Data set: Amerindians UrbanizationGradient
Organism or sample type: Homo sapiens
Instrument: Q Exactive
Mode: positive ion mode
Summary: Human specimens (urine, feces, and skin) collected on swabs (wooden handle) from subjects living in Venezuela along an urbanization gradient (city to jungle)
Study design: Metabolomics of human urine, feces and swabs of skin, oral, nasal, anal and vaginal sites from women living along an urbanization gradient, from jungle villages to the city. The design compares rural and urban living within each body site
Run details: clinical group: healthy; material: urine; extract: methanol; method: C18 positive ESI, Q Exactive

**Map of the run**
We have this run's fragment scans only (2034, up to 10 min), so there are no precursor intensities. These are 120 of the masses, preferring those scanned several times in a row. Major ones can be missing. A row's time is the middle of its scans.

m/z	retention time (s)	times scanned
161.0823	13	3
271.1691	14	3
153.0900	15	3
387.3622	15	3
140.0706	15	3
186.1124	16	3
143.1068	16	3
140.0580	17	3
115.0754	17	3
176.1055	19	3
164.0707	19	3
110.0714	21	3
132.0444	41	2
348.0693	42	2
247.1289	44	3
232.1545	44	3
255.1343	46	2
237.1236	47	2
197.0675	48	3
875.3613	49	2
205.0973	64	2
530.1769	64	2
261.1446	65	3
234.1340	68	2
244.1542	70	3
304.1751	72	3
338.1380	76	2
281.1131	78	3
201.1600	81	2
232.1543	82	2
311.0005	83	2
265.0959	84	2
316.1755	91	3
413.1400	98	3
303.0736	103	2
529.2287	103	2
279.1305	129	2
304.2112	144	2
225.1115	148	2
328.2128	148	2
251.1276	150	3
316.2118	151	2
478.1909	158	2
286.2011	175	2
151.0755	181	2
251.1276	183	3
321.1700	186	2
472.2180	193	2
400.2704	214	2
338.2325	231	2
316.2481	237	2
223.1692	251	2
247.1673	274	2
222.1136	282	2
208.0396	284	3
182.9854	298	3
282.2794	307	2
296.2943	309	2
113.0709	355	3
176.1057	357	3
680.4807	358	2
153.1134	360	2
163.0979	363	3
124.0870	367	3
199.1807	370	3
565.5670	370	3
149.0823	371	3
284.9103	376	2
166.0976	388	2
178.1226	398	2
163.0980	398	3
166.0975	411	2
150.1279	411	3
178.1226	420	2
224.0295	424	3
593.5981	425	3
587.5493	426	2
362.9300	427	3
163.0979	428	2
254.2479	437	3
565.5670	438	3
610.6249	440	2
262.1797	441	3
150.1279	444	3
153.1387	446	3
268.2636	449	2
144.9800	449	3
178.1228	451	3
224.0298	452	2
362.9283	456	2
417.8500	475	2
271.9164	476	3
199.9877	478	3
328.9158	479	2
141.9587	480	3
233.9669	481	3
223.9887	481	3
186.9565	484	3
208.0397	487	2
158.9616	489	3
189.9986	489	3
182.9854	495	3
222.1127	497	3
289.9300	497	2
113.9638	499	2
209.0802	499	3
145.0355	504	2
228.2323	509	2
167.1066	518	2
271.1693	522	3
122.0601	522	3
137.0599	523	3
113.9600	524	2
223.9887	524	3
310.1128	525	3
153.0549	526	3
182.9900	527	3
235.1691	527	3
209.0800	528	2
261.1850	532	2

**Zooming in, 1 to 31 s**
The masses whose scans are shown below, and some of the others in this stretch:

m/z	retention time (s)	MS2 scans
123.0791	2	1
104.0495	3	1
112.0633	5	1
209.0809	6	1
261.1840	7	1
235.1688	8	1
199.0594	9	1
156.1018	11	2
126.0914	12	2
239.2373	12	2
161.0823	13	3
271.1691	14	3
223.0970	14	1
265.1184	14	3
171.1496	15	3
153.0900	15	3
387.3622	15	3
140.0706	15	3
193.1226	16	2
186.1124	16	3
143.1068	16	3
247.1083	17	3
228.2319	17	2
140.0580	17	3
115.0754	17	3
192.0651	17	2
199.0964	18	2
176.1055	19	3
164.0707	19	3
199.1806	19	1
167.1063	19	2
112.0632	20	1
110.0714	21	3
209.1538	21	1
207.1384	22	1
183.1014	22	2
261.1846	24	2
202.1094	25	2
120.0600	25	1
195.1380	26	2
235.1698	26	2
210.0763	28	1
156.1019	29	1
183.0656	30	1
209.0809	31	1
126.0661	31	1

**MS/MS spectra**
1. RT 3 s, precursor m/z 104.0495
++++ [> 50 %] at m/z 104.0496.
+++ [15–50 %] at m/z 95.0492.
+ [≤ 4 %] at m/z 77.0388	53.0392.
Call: Tentative composition C7H6N+.

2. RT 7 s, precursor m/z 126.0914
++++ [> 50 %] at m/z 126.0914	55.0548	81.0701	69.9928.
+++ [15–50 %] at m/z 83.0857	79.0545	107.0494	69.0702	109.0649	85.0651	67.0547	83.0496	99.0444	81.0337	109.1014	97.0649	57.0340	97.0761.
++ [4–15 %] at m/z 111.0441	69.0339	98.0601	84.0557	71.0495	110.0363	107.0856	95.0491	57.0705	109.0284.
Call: The ion is C7H12NO+. Confidence 1.00.
Structure candidates for C7H11NO [M+H]+, most likely first: cyclohexyl isocyanate, O=C=NC1CCCCC1, p=0.14; 5-ethenyl-5-methylpyrrolidin-2-one, C=CC1(C)CCC(=O)N1, p=0.05; something else, p=0.81
Fragment ions: 126.0914: C7H12NO+ precursor; 109.0649: C7H9O+ (loss of NH3); 98.0601: C5H8NO+ (loss of C2H4); 97.0649: C6H9O+ (loss of CH3N); 95.0491: C6H7O+ (loss of CH5N); 85.0651: C5H9O+ (loss of C2H3N); 83.0857: C6H11+ (loss of HNCO); 83.0496: C5H7O+ (loss of C2H5N); 81.0701: C6H9+ (loss of CH3NO); 81.0337: C5H5O+ (loss of C2H7N); 79.0545: C6H7+ (loss of CH5NO); 71.0495: C4H7O+ (loss of C3H5N); 69.0702: C5H9+ (loss of C2H3NO); 69.0339: C4H5O+ (loss of C3H7N); 67.0547: C5H7+ (loss of C2H5NO); 57.0705: C4H9+ (loss of C3H3NO); 57.0340: C3H5O+ (loss of C4H7N); 55.0548: C4H7+ (loss of C3H5NO)

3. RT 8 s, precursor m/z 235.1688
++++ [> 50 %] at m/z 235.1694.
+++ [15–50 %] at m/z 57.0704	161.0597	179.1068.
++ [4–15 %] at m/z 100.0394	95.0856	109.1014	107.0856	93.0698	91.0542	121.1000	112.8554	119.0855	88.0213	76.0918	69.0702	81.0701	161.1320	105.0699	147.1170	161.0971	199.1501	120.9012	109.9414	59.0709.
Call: The ion is C15H23O2+. Confidence 0.98.
Fragment ions: 235.1694: C15H23O2+ precursor; 179.1068: C11H15O2+ (loss of C4H8); 161.1320: C12H17+ (loss of C3H6O2); 161.0971: C11H13O+ (loss of C4H10O); 147.1170: C11H15+ (loss of C4H8O2); 119.0855: C9H11+; 109.1014: C8H13+; 107.0856: C8H11+; 105.0699: C8H9+; 95.0856: C7H11+; 93.0698: C7H9+; 91.0542: C7H7+; 81.0701: C6H9+; 69.0702: C5H9+; 57.0704: C4H9+

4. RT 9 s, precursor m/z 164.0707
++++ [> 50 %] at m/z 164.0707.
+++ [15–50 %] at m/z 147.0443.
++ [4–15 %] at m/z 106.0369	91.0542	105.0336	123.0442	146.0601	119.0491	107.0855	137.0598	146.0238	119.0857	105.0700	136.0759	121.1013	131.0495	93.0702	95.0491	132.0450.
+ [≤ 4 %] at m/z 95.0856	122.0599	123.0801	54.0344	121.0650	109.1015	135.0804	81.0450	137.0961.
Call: The ion is C9H10NO2+. Confidence 1.00.
Fragment ions: 164.0707: C9H10NO2+ precursor; 147.0443: C9H7O2+ (loss of NH3); 146.0601: C9H8NO+ (loss of H2O); 137.0598: C8H9O2+ (loss of HCN); 136.0759: C8H10NO+ (loss of CO); 132.0450: C8H6NO+ (loss of CH4O); 123.0442: C7H7O2+ (loss of C2H3N); 122.0599: C7H8NO+ (loss of C2H2O); 121.0650: C8H9O+ (loss of HNCO); 119.0491: C8H7O+ (loss of CH3NO); 105.0700: C8H9+ (loss of CHNO2); 105.0336: C7H5O+ (loss of C2H5NO); 95.0491: C6H7O+ (loss of C3H3NO); 93.0702: C7H9+ (loss of C2HNO2); 91.0542: C7H7+ (loss of C2H3NO2); 54.0344: C3H4N+

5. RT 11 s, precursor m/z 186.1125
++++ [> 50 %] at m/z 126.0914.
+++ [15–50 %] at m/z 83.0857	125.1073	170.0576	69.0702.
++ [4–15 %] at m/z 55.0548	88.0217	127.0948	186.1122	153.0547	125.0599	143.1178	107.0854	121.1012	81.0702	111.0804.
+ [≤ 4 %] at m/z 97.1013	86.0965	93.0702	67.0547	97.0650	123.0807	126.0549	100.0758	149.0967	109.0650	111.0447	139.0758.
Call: The ion is C9H16NO3+. Confidence 0.99.
Fragment ions: 186.1122: C9H16NO3+ precursor; 126.0914: C7H12NO+ (loss of C2H4O2); 125.0599: C7H9O2+ (loss of C2H7NO); 111.0804: C7H11O+ (loss of C2H5NO2); 107.0854: C8H11+ (loss of CH5NO3); 83.0857: C6H11+; 81.0702: C6H9+; 69.0702: C5H9+; 55.0548: C4H7+

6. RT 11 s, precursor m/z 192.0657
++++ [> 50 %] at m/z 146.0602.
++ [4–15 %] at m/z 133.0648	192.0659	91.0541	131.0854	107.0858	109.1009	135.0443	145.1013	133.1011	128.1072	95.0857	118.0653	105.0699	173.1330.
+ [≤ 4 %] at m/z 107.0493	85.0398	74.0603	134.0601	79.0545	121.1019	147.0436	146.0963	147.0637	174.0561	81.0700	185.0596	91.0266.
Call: C10H10NO3+; most likely C10H9NO3 as [M+H]+. No structure assigned. Confidence 0.93.
Structure candidates for C10H9NO3 [M+H]+, most likely first: 5-hydroxyindole-3-acetic acid, O=C(O)Cc1c[nH]c2ccc(O)cc12, p=0.11; (2-oxo-2,3-dihydro-1H-indol-3-yl)acetic acid, O=C(O)CC1C(O)=Nc2ccccc21, p=0.04; something else, p=0.85
Fragment ions: 192.0659: C10H10NO3+ precursor; 146.0602: C9H8NO+ (loss of CH2O2); 135.0443: C8H7O2+ (loss of C2H3NO); 133.0648: C9H9O+ (loss of CHNO2); 118.0653: C8H8N+ (loss of C2H2O3); 105.0699: C8H9+ (loss of C2HNO3); 91.0541: C7H7+

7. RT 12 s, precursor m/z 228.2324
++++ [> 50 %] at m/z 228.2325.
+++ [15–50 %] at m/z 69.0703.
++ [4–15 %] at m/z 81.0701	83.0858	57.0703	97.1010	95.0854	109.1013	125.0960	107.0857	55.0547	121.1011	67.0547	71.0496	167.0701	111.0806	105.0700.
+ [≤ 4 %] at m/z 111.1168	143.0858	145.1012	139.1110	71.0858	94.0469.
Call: The ion is C14H30NO+. Confidence 0.95.
Fragment ions: 228.2325: C14H30NO+ precursor; 125.0960: C8H13O+; 121.1011: C9H13+; 111.1168: C8H15+; 111.0806: C7H11O+; 109.1013: C8H13+; 107.0857: C8H11+; 97.1010: C7H13+; 95.0854: C7H11+; 83.0858: C6H11+; 81.0701: C6H9+; 71.0858: C5H11+; 71.0496: C4H7O+; 69.0703: C5H9+; 67.0547: C5H7+; 57.0703: C4H9+; 55.0547: C4H7+

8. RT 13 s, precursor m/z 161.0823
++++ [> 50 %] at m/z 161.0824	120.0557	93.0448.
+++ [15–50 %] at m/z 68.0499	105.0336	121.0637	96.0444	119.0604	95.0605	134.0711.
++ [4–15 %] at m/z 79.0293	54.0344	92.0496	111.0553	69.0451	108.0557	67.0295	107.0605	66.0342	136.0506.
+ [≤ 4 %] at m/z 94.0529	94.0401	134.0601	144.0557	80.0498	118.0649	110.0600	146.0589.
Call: Tentative composition C8H9N4+. Confidence 0.78.
Fragment ions: 161.0824: C8H9N4+ precursor; 134.0711: C7H8N3+ (loss of HCN); 121.0637: C6H7N3+•; 120.0557: C6H6N3+ (loss of C2H3N); 119.0604: C7H7N2+ (loss of CH2N2); 108.0557: C5H6N3+ (loss of C3H3N); 107.0605: C6H7N2+ (loss of C2H2N2); 95.0605: C5H7N2+ (loss of C3H2N2); 94.0401: C4H4N3+ (loss of C4H5N); 93.0448: C5H5N2+ (loss of C3H4N2); 92.0496: C6H6N+ (loss of C2H3N3); 79.0293: C4H3N2+ (loss of C4H6N2); 69.0451: C3H5N2+ (loss of C5H4N2); 68.0499: C4H6N+ (loss of C4H3N3); 67.0295: C3H3N2+ (loss of C5H6N2); 66.0342: C4H4N+ (loss of C4H5N3); 54.0344: C3H4N+

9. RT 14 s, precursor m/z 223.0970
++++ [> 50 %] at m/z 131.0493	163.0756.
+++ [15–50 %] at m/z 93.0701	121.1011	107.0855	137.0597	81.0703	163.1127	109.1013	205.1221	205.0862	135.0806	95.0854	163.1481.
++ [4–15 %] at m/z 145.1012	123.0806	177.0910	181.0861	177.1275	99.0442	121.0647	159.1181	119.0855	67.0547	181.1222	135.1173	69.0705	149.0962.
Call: The ion is C12H15O4+. May be an in-source fragment. Confidence 1.00.
Fragment ions: 205.0862: C12H13O3+ (loss of H2O); 181.0861: C10H13O3+ (loss of C2H2O); 177.0910: C11H13O2+ (loss of CH2O2); 163.0756: C10H11O2+ (loss of C2H4O2); 149.0962: C10H13O+ (loss of C2H2O3); 145.1012: C11H13+ (loss of CH2O4); 137.0597: C8H9O2+ (loss of C4H6O2); 135.1173: C10H15+ (loss of C2O4); 135.0806: C9H11O+ (loss of C3H4O3); 131.0493: C9H7O+ (loss of C3H8O3); 123.0806: C8H11O+; 121.1011: C9H13+; 121.0647: C8H9O+; 119.0855: C9H11+; 109.1013: C8H13+; 107.0855: C8H11+; 99.0442: C5H7O2+; 95.0854: C7H11+; 93.0701: C7H9+; 81.0703: C6H9+; 69.0705: C5H9+; 67.0547: C5H7+

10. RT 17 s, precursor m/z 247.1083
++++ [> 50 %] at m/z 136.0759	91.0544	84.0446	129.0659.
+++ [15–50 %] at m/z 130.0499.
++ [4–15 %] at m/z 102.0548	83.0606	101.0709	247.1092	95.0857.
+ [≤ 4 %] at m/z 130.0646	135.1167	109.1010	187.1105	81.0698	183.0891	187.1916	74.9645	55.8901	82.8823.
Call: [M+H]+, C13H14N2O3, c1ccccc1CC(=O)NC1CCC(=O)NC1=O, Antineoplaston A10 [level 2].
Fragment ions: 247.1092: C13H15N2O3+ precursor; 136.0759: C8H10NO+ from *NC(=O)Cc1ccccc1; 129.0659: C5H9N2O2+ from *NC1CCC(=O)NC1=O; 101.0709: C4H9N2O+; 91.0544: C7H7+ benzyl/tropylium; 84.0446: C4H6NO+; 83.0606: C4H7N2+

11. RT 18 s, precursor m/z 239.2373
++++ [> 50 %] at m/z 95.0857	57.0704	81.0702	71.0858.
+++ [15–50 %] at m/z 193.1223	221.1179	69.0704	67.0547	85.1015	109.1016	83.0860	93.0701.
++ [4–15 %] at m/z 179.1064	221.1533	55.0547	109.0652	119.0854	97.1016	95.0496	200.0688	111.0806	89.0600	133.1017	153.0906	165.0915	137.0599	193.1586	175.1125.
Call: The ion is C16H31O+. Confidence 1.00. Class: Fatty Acyls.
Fragment ions: 111.0806: C7H11O+; 109.1016: C8H13+; 97.1016: C7H13+; 95.0857: C7H11+; 93.0701: C7H9+; 85.1015: C6H13+; 83.0860: C6H11+; 81.0702: C6H9+; 71.0858: C5H11+; 69.0704: C5H9+; 67.0547: C5H7+; 57.0704: C4H9+; 55.0547: C4H7+

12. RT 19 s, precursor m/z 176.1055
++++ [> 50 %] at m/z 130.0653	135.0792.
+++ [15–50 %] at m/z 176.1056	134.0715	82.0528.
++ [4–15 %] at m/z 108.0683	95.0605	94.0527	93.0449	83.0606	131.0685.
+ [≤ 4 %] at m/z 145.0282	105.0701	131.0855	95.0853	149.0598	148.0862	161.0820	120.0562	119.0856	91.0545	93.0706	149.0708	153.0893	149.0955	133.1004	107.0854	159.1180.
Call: Fragments with one fitting formula: 134.0715 C7H8N3+, 130.0653 C9H8N+. Commonly read as 130.0653 (indole methylene), though other structures fit. No formula scored well. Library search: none.

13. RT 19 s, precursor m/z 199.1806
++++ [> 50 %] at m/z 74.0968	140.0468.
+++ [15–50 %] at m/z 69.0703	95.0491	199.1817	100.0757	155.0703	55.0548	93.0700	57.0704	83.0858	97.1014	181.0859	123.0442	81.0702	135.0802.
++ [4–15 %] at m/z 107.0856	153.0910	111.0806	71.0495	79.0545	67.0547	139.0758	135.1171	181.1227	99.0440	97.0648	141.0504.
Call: C11H23N2O+; most likely C11H22N2O as [M+H]+. No structure assigned. Confidence 0.77.
Fragment ions: 199.1817: C11H23N2O+ precursor; 135.1171: C10H15+; 111.0806: C7H11O+ (loss of C4H12N2); 107.0856: C8H11+; 100.0757: C5H10NO+ (loss of C6H13N); 97.1014: C7H13+; 97.0648: C6H9O+; 95.0491: C6H7O+; 93.0700: C7H9+; 83.0858: C6H11+; 81.0702: C6H9+; 79.0545: C6H7+; 74.0968: C4H12N+; 71.0495: C4H7O+; 69.0703: C5H9+; 67.0547: C5H7+; 57.0704: C4H9+; 55.0548: C4H7+

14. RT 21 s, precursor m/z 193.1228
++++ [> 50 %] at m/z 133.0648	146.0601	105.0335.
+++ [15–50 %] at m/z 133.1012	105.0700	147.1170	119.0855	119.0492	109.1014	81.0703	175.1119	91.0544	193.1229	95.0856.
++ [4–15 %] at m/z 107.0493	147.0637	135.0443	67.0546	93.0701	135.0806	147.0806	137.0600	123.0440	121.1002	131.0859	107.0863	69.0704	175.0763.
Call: The ion is C12H17O2+. Confidence 1.00.
Structure candidates, most likely first: Jasmonic acid, CCC=CCC1C(=O)CCC1CC(=O)O as [M+H-H2O]+, p=0.27; CC1(C)C2CC=C(C=CC(=O)O)C1C2 as [M+H]+, p=0.08; something else, p=0.65
Fragment ions: 193.1229: C12H17O2+ precursor; 175.1119: C12H15O+ (loss of H2O); 147.1170: C11H15+ (loss of CH2O2); 147.0806: C10H11O+ (loss of C2H6O); 137.0600: C8H9O2+ (loss of C4H8); 135.0806: C9H11O+ (loss of C3H6O); 135.0443: C8H7O2+ (loss of C4H10); 133.1012: C10H13+ (loss of C2H4O2); 133.0648: C9H9O+ (loss of C3H8O); 131.0859: C10H11+ (loss of C2H6O2); 123.0440: C7H7O2+ (loss of C5H10); 119.0855: C9H11+ (loss of C3H6O2); 119.0492: C8H7O+ (loss of C4H10O); 109.1014: C8H13+ (loss of C4H4O2); 107.0863: C8H11+ (loss of C4H6O2); 107.0493: C7H7O+ (loss of C5H10O); 105.0700: C8H9+ (loss of C4H8O2); 105.0335: C7H5O+ (loss of C5H12O); 95.0856: C7H11+ (loss of C5H6O2); 93.0701: C7H9+; 91.0544: C7H7+; 81.0703: C6H9+; 69.0704: C5H9+; 67.0546: C5H7+

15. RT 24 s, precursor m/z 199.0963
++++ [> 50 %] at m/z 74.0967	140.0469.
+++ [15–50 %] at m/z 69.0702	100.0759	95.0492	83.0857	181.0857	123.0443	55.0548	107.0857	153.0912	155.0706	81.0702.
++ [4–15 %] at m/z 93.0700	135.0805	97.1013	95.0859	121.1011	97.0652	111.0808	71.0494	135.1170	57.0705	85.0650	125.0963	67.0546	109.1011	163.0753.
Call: C10H15O4+; most likely C10H14O4 as [M+H]+. No structure assigned. Confidence 0.92.
Fragment ions: 181.0857: C10H13O3+ (loss of H2O); 163.0753: C10H11O2+ (loss of 2 H2O); 155.0706: C8H11O3+ (loss of C2H4O); 153.0912: C9H13O2+ (loss of CH2O2); 140.0469: C7H8O3+•; 135.0805: C9H11O+ (loss of CH2O2 + H2O); 125.0963: C8H13O+ (loss of C2H2O3); 123.0443: C7H7O2+ (loss of C3H8O2); 121.1011: C9H13+ (loss of CH2O4); 111.0808: C7H11O+ (loss of C3H4O3); 109.1011: C8H13+ (loss of C2H2O4); 107.0857: C8H11+ (loss of C2H4O4); 97.1013: C7H13+; 97.0652: C6H9O+; 95.0859: C7H11+; 95.0492: C6H7O+; 93.0700: C7H9+; 85.0650: C5H9O+; 83.0857: C6H11+; 81.0702: C6H9+; 71.0494: C4H7O+; 69.0702: C5H9+; 67.0546: C5H7+; 57.0705: C4H9+; 55.0548: C4H7+

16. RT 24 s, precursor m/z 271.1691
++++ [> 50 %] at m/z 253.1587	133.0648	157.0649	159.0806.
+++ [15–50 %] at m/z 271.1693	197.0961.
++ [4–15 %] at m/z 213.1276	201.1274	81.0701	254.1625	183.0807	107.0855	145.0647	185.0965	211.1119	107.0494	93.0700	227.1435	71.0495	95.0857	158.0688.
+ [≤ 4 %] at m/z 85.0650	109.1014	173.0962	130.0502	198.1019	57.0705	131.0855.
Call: [M+H]+, C18H22O2, CC12CCC3c4ccc(O)cc4CCC3C1CCC2=O, Estrone [level 2].
Fragment ions: 271.1693: C18H23O2+ precursor; 253.1587: C18H21O+ (loss of H2O); 213.1276: C15H17O+ (loss of C3H6O); 211.1119: C15H15O+ (loss of C3H8O); 201.1274: C14H17O+ (loss of C4H6O); 197.0961: C14H13O+ (loss of C4H10O); 185.0965: C13H13O+ (loss of C5H10O); 183.0807: C13H11O+ (loss of C5H12O); 173.0962: C12H13O+ (loss of C6H10O); 159.0806: C11H11O+; 157.0649: C11H9O+; 145.0647: C10H9O+; 133.0648: C9H9O+; 109.1014: C8H13+; 107.0855: C8H11+; 107.0494: C7H7O+; 95.0857: C7H11+; 93.0700: C7H9+; 85.0650: C5H9O+; 81.0701: C6H9+; 71.0495: C4H7O+

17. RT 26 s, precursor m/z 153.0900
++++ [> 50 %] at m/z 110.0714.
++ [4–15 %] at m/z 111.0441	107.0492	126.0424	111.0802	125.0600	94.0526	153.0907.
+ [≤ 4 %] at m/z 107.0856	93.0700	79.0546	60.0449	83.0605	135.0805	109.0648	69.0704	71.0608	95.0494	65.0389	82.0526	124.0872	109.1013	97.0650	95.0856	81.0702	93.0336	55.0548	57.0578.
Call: C9H13O2+; most likely C9H12O2 as [M+H]+. No structure assigned.

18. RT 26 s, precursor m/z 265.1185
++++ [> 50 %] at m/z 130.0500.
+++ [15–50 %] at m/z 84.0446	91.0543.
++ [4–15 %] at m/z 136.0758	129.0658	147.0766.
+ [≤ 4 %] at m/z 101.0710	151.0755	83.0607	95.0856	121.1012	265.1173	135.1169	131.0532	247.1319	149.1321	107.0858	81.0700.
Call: C13H16N2O4, seen as [M+H]+. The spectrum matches Phenylacetylglutamine, NC(=O)CCC(NC(=O)Cc1ccccc1)C(=O)O (MSI level 2).
Fragment ions: 265.1173: C13H17N2O4+ precursor; 147.0766: C5H11N2O3+ from *NC(CCC(N)=O)C(=O)O; 136.0758: C8H10NO+ from *NC(=O)Cc1ccccc1; 130.0500: C5H8NO3+ from *C(CCC(N)=O)C(=O)O; 129.0658: C5H9N2O2+; 101.0710: C4H9N2O+; 91.0543: C7H7+ benzyl/tropylium; 84.0446: C4H6NO+; 83.0607: C4H7N2+

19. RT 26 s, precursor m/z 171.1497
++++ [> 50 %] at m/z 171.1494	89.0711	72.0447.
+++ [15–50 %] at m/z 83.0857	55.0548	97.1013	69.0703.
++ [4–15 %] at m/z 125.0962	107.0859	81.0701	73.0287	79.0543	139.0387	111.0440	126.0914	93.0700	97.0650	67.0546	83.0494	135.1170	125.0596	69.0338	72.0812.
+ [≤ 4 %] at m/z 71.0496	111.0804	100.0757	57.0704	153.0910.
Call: C9H19N2O+; most likely C9H18N2O as [M+H]+. No structure assigned. Confidence 0.87.
Fragment ions: 171.1494: C9H19N2O+ precursor; 126.0914: C7H12NO+ (loss of C2H7N); 125.0962: C8H13O+ (loss of CH6N2); 111.0804: C7H11O+ (loss of C2H8N2); 107.0859: C8H11+; 100.0757: C5H10NO+ (loss of C4H9N); 97.1013: C7H13+ (loss of C2H6N2O); 97.0650: C6H9O+ (loss of C3H10N2); 93.0700: C7H9+; 89.0711: C3H9N2O+ (loss of C6H10); 83.0857: C6H11+ (loss of C3H8N2O); 83.0494: C5H7O+ (loss of C4H12N2); 81.0701: C6H9+ (loss of C3H10N2O); 79.0543: C6H7+; 72.0812: C4H10N+ (loss of C5H9NO); 72.0447: C3H6NO+ (loss of C6H13N); 71.0496: C4H7O+; 69.0703: C5H9+; 69.0338: C4H5O+; 67.0546: C5H7+; 57.0704: C4H9+; 55.0548: C4H7+

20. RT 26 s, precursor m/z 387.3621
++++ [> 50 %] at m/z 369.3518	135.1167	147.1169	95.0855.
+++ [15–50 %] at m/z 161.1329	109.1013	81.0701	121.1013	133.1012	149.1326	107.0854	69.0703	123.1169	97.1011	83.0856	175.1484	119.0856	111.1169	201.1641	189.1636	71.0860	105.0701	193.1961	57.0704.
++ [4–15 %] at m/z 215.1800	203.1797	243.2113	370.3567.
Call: C27H47O+; most likely C27H46O as [M+H]+. No structure assigned. Confidence 0.96.
Structure candidates for C27H46O [M+H]+, most likely first: Cholestan-3-One, CC(C)CCCC(C)C1CCC2C3CCC4CC(=O)CCC4(C)C3CCC12C, p=0.17; CC(C)CCCC(C)C1CCC2C3CCC4CC(O)CCC45CC35CCC12C, p=0.05; something else, p=0.78
Fragment ions: 369.3518: C27H45+ (loss of H2O); 243.2113: C18H27+; 215.1800: C16H23+; 203.1797: C15H23+; 201.1641: C15H21+; 193.1961: C14H25+; 189.1636: C14H21+; 175.1484: C13H19+; 161.1329: C12H17+; 149.1326: C11H17+; 147.1169: C11H15+; 135.1167: C10H15+; 133.1012: C10H13+; 123.1169: C9H15+; 121.1013: C9H13+; 119.0856: C9H11+; 111.1169: C8H15+; 109.1013: C8H13+; 107.0854: C8H11+; 105.0701: C8H9+; 97.1011: C7H13+; 95.0855: C7H11+; 83.0856: C6H11+; 81.0701: C6H9+; 71.0860: C5H11+; 69.0703: C5H9+; 57.0704: C4H9+

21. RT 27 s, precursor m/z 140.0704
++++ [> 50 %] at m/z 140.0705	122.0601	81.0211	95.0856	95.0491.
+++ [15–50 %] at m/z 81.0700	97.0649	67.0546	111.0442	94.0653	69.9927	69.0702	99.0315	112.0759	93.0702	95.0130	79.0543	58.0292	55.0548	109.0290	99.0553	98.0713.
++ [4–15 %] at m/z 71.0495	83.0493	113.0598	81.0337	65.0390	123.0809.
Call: The ion is C7H10NO2+. Confidence 0.98.
Fragment ions: 140.0705: C7H10NO2+ precursor; 122.0601: C7H8NO+ (loss of H2O); 113.0598: C6H9O2+ (loss of HCN); 112.0759: C6H10NO+ (loss of CO); 111.0442: C6H7O2+ (loss of CH3N); 109.0290: C6H5O2+ (loss of CH5N); 97.0649: C6H9O+ (loss of HNCO); 95.0491: C6H7O+ (loss of CH3NO); 95.0130: C5H3O2+ (loss of C2H7N); 94.0653: C6H8N+ (loss of CH2O2); 83.0493: C5H7O+ (loss of C2H3NO); 81.0700: C6H9+ (loss of CHNO2); 81.0337: C5H5O+ (loss of C2H5NO); 81.0211: C4H3NO+•; 79.0543: C6H7+ (loss of CH3NO2); 71.0495: C4H7O+ (loss of C3H3NO); 69.9927: C2NO2+ (loss of C5H10); 69.0702: C5H9+ (loss of C2HNO2); 67.0546: C5H7+ (loss of C2H3NO2); 65.0390: C5H5+ (loss of C2H5NO2); 58.0292: C2H4NO+ (loss of C5H6O); 55.0548: C4H7+ (loss of C3H3NO2)

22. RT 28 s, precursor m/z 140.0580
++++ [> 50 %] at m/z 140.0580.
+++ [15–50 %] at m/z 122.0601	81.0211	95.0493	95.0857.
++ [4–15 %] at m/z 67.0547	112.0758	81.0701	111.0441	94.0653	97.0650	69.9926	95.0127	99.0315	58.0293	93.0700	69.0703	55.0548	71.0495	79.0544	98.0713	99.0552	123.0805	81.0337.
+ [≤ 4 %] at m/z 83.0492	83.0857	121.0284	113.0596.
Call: Fragments with one fitting formula: 99.0552 C4H7N2O+, 95.0493 C6H7O+, 95.0127 C5H3O2+, 94.0653 C6H8N+, 83.0492 C5H7O+, 81.0337 C5H5O+, 79.0544 C6H7+, 71.0495 C4H7O+, 67.0547 C5H7+. No formula scored well. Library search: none.

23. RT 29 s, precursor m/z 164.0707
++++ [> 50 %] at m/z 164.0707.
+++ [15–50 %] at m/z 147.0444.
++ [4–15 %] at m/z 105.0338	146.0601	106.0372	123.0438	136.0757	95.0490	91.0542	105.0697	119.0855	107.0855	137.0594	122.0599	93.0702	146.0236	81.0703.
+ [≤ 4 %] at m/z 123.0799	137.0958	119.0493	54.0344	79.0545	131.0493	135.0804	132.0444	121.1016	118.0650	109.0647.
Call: The ion is C9H10NO2+. Confidence 1.00.
Fragment ions: 164.0707: C9H10NO2+ precursor; 147.0444: C9H7O2+ (loss of NH3); 146.0601: C9H8NO+ (loss of H2O); 137.0594: C8H9O2+ (loss of HCN); 136.0757: C8H10NO+ (loss of CO); 132.0444: C8H6NO+ (loss of CH4O); 123.0438: C7H7O2+ (loss of C2H3N); 122.0599: C7H8NO+ (loss of C2H2O); 119.0493: C8H7O+ (loss of CH3NO); 118.0650: C8H8N+ (loss of CH2O2); 109.0647: C7H9O+ (loss of C2HNO); 105.0697: C8H9+ (loss of CHNO2); 105.0338: C7H5O+ (loss of C2H5NO); 95.0490: C6H7O+ (loss of C3H3NO); 93.0702: C7H9+ (loss of C2HNO2); 91.0542: C7H7+ (loss of C2H3NO2); 81.0703: C6H9+ (loss of C3HNO2); 79.0545: C6H7+ (loss of C3H3NO2); 54.0344: C3H4N+

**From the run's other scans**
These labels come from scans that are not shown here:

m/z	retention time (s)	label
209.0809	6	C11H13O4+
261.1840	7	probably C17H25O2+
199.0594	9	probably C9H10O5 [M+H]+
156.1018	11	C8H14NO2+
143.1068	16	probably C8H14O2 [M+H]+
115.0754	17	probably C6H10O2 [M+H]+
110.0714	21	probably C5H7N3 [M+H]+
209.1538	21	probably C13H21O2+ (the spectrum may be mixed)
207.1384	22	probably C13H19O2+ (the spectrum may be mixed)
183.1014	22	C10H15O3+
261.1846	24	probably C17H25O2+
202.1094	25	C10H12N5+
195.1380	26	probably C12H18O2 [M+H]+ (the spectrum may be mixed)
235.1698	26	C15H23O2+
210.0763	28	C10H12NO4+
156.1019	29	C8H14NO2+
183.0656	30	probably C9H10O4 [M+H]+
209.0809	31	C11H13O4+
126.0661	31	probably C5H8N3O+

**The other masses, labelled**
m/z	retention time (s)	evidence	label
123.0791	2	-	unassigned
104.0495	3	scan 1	tentatively C7H6N+
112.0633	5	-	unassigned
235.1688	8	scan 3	C15H23O2+
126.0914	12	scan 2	C7H12NO+
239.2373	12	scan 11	C16H31O+
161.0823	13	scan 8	tentatively C8H9N4+
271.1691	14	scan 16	putatively Estrone, C18H22O2 [M+H]+
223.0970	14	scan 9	C12H15O4+
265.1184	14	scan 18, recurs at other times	putatively Phenylacetylglutamine, C13H16N2O4 [M+H]+ (perhaps background, or a peak's tail)
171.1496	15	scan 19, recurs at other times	probably C9H18N2O [M+H]+ (perhaps background, or a peak's tail)
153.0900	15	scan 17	probably C9H12O2 [M+H]+
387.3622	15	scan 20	probably C27H46O [M+H]+
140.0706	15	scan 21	C7H10NO2+
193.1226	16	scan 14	C12H17O2+
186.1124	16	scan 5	C9H16NO3+
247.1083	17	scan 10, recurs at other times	putatively Antineoplaston A10, C13H14N2O3 [M+H]+ (perhaps background, or a peak's tail)
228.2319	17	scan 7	C14H30NO+
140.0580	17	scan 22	unassigned
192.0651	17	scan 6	probably C10H9NO3 [M+H]+
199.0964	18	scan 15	probably C10H14O4 [M+H]+
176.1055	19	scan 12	unassigned
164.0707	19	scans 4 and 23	C9H10NO2+
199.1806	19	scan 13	probably C11H22N2O [M+H]+
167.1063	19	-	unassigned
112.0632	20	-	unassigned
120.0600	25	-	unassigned